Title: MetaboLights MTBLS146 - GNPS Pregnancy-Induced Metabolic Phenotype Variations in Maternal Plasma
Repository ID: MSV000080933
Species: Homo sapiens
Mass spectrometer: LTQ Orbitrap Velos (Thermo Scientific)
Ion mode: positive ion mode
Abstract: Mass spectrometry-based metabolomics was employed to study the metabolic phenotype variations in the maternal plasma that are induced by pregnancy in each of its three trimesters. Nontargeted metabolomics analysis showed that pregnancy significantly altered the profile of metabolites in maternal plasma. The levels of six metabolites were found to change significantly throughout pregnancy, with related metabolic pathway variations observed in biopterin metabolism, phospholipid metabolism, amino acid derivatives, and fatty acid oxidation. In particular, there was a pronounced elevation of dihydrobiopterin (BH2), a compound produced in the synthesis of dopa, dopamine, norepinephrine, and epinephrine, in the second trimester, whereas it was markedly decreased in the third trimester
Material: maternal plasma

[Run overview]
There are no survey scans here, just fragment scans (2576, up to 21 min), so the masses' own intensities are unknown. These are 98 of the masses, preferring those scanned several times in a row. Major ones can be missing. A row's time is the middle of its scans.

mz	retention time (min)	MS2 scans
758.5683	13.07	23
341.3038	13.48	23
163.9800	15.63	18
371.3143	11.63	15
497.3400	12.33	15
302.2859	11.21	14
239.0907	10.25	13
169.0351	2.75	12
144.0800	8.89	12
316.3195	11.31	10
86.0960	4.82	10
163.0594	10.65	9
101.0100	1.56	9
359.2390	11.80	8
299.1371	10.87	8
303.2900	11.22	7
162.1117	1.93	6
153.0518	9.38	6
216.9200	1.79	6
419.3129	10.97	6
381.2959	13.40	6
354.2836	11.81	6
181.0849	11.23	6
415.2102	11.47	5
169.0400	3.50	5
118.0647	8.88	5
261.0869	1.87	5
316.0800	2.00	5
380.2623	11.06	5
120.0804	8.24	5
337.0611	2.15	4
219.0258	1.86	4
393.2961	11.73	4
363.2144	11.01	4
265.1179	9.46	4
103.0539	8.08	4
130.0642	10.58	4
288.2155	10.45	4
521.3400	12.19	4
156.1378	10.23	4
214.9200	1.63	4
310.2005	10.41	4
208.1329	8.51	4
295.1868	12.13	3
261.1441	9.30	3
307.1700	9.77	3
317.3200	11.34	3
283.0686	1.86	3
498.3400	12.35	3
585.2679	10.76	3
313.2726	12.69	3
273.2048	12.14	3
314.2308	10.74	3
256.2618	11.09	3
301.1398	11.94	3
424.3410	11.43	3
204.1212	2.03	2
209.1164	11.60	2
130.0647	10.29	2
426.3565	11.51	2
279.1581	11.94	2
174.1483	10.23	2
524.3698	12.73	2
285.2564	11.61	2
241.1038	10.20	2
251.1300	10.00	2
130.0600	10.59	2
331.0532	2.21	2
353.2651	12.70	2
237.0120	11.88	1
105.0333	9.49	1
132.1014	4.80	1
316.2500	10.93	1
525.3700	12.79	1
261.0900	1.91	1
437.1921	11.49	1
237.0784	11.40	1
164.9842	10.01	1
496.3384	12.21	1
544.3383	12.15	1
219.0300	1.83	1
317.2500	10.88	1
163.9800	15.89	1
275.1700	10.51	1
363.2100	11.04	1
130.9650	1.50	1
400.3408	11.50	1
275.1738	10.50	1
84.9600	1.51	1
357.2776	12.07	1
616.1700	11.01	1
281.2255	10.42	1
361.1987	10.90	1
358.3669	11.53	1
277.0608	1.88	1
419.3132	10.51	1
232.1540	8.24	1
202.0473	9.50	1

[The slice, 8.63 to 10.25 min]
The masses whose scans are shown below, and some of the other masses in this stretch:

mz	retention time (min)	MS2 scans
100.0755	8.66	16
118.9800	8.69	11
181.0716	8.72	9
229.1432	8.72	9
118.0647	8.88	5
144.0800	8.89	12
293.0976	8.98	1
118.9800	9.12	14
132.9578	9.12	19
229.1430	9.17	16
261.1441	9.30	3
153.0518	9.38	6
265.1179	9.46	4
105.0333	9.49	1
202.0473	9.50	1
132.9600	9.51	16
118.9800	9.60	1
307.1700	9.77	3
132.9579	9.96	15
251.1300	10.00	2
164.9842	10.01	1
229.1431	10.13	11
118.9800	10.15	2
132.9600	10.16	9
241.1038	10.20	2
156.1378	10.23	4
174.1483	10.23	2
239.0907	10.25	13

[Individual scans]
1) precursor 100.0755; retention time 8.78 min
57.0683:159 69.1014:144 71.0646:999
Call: Best ion formula, uncertain: C5H10NO+. Much of the strong signal is not assigned to this ion.

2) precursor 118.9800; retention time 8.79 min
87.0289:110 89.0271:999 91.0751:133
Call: Reads as inorganic or metal-containing ion. A better scan would help confirm this.

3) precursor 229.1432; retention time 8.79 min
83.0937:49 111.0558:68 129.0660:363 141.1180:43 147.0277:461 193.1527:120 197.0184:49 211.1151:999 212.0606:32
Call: Best ion formula, uncertain: C12H21O4+. A better scan would help confirm this. Much of the strong signal is not assigned to this ion.

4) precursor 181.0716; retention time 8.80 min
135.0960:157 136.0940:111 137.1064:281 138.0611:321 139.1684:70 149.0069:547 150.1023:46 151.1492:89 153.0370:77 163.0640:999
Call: Best ion formula, uncertain: C7H9N4O2+. A better scan would help confirm this. Much of the strong signal is not assigned to this ion.

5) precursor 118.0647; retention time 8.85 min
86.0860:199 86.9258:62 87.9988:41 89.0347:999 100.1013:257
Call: Best ion formula, uncertain: C8H8N+. A better scan would help confirm this. Much of the strong signal is not assigned to this ion.

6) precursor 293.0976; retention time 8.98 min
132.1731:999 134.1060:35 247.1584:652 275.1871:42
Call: Best ion formula, uncertain: C10H17N2O8+. Another ion of the same compound would help confirm this. Much of the strong signal is not assigned to this ion.

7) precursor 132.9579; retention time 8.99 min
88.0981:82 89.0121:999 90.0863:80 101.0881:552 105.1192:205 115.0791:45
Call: Reads as inorganic or metal-containing ion. A better scan would help confirm this.

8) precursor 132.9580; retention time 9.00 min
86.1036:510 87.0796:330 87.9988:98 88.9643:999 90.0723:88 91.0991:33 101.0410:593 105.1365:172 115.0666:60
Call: Reads as inorganic or metal-containing ion. A better scan would help confirm this.

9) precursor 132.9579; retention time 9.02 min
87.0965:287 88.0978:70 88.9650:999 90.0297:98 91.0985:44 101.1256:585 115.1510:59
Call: Reads as inorganic or metal-containing ion. A better scan would help confirm this.

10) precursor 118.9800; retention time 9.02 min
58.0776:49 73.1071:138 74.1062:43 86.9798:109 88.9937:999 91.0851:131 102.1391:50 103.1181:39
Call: Reads as inorganic or metal-containing ion. A better scan would help confirm this.

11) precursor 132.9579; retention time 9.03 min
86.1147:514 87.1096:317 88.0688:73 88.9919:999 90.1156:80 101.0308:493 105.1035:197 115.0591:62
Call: Reads as inorganic or metal-containing ion. A better scan would help confirm this.

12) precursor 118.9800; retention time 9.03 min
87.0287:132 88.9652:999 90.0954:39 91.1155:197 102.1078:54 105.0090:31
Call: Reads as inorganic or metal-containing ion. A better scan would help confirm this.

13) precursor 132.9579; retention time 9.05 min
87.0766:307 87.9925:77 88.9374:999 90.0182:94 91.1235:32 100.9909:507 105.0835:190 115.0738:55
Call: Reads as inorganic or metal-containing ion. A better scan would help confirm this.

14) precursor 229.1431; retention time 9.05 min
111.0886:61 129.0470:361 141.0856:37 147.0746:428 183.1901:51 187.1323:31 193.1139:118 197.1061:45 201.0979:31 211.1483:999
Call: Best ion formula, uncertain: C12H21O4+. A better scan would help confirm this. Much of the strong signal is not assigned to this ion.

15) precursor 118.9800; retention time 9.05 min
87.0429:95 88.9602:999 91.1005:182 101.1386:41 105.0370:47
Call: Reads as inorganic or metal-containing ion. A better scan would help confirm this.

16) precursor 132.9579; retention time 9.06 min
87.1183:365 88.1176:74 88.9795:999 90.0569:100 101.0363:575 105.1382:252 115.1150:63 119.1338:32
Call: Reads as inorganic or metal-containing ion. A better scan would help confirm this.

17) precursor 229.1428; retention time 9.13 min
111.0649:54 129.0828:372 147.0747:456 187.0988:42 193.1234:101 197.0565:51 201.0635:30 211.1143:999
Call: Best ion formula, uncertain: C12H21O4+. A better scan would help confirm this. Much of the strong signal is not assigned to this ion.

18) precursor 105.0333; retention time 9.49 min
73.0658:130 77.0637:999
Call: Best ion formula, uncertain: C7H5O+. A better scan would help confirm this. Much of the strong signal is not assigned to this ion.

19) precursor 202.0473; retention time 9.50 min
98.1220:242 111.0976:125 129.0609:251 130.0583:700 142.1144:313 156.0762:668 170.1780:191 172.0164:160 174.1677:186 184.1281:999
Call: Ion formula C9H9NNaO3+; adduct and structure open. Another ion of the same compound would help confirm this. Much of the strong signal is not assigned to this ion.

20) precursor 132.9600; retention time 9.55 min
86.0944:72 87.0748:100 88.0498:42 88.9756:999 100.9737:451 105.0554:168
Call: Reads as inorganic or metal-containing ion. A better scan would help confirm this.

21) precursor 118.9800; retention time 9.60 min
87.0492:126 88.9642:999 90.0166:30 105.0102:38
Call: Reads as inorganic or metal-containing ion. A better scan would help confirm this.

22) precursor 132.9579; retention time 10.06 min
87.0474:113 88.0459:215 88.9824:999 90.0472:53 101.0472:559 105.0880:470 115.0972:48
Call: Reads as inorganic or metal-containing ion. A better scan would help confirm this.

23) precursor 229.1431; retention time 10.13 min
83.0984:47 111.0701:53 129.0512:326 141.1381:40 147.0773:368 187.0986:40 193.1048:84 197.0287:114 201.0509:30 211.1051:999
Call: Best ion formula, uncertain: C12H21O4+. A better scan would help confirm this. Much of the strong signal is not assigned to this ion.

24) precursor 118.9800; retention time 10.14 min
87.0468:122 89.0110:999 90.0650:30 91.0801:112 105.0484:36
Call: Reads as inorganic or metal-containing ion. A better scan would help confirm this.

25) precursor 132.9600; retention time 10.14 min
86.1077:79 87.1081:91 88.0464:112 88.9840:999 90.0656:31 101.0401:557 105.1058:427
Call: Reads as inorganic or metal-containing ion. A better scan would help confirm this.

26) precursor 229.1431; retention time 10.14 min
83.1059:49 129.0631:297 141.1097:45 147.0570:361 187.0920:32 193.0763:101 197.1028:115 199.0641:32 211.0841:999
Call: Ion formula C12H21O4+; adduct and structure open. A better scan would help confirm this. Much of the strong signal is not assigned to this ion.

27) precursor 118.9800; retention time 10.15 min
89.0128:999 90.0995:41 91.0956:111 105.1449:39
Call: Reads as inorganic or metal-containing ion. A better scan would help confirm this.

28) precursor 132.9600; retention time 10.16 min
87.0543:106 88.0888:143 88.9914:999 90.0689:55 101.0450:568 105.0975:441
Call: Reads as inorganic or metal-containing ion. A better scan would help confirm this.

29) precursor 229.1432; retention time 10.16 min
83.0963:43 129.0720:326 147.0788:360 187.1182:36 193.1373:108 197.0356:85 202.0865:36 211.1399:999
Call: Best ion formula, uncertain: C12H21O4+. A better scan would help confirm this. Much of the strong signal is not assigned to this ion.

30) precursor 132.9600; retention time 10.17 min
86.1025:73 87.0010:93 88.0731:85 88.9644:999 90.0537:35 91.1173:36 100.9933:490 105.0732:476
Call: Reads as inorganic or metal-containing ion. A better scan would help confirm this.

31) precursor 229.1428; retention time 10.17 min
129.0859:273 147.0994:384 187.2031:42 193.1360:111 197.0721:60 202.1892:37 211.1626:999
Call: Best ion formula, uncertain: C12H21O4+. A better scan would help confirm this. Much of the strong signal is not assigned to this ion.

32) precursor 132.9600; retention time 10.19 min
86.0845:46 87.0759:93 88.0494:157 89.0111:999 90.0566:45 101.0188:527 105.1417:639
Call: Reads as inorganic or metal-containing ion. A better scan would help confirm this.

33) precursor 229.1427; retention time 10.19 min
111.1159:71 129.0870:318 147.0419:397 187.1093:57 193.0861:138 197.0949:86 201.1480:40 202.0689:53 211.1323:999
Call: Best ion formula, uncertain: C12H21O4+. A better scan would help confirm this.
Annotated peaks:
  111.1159 = C8H15+
  201.1480 = C11H21O3+
  211.1323 = C12H19O3+

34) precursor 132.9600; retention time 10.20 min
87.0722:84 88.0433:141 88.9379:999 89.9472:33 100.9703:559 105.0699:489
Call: Reads as inorganic or metal-containing ion. A better scan would help confirm this.

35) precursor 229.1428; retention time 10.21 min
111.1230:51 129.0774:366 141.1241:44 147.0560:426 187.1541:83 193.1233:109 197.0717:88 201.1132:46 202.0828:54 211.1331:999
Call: C12H21O4+; most likely C12H20O4 as [M+H]+. No structure assigned.
Annotated peaks:
  193.1233 = C12H17O2+
  201.1132 = C10H17O4+
  211.1331 = C12H19O3+

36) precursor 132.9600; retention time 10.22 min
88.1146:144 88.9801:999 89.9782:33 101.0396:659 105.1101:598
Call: Reads as inorganic or metal-containing ion. A better scan would help confirm this.

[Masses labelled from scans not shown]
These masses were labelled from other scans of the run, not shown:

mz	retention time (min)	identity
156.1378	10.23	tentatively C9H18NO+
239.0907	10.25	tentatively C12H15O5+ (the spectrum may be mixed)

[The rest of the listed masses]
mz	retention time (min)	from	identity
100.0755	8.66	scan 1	tentatively C5H10NO+ (the spectrum may be mixed)
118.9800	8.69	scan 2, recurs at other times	probably an inorganic or metal-containing ion (perhaps background, or a peak's tail)
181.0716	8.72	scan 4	tentatively C7H9N4O2+ (the spectrum may be mixed)
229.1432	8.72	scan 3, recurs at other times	tentatively C12H21O4+ (the spectrum may be mixed) (perhaps background, or a peak's tail)
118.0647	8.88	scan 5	tentatively C8H8N+ (the spectrum may be mixed)
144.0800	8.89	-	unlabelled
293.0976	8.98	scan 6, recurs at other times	tentatively C10H17N2O8+ (the spectrum may be mixed) (perhaps background, or a peak's tail)
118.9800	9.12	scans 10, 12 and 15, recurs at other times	probably an inorganic or metal-containing ion (perhaps background, or a peak's tail)
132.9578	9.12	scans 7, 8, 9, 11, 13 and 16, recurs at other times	probably an inorganic or metal-containing ion (perhaps background, or a peak's tail)
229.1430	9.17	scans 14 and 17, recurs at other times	tentatively C12H21O4+ (the spectrum may be mixed) (perhaps background, or a peak's tail)
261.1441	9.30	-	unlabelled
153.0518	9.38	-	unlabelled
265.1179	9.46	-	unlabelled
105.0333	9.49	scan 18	tentatively C7H5O+ (the spectrum may be mixed)
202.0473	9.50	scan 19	probably C9H9NNaO3+ (the spectrum may be mixed)
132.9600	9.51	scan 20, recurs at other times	probably an inorganic or metal-containing ion (perhaps background, or a peak's tail)
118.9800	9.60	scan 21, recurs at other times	probably an inorganic or metal-containing ion (perhaps background, or a peak's tail)
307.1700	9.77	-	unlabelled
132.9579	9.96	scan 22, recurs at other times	probably an inorganic or metal-containing ion (perhaps background, or a peak's tail)
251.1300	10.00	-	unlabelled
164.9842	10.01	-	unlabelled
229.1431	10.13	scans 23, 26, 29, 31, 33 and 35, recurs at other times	probably C12H20O4 [M+H]+ (perhaps background, or a peak's tail)
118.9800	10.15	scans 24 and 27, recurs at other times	probably an inorganic or metal-containing ion (perhaps background, or a peak's tail)
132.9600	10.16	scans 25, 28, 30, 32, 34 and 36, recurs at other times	probably an inorganic or metal-containing ion (perhaps background, or a peak's tail)
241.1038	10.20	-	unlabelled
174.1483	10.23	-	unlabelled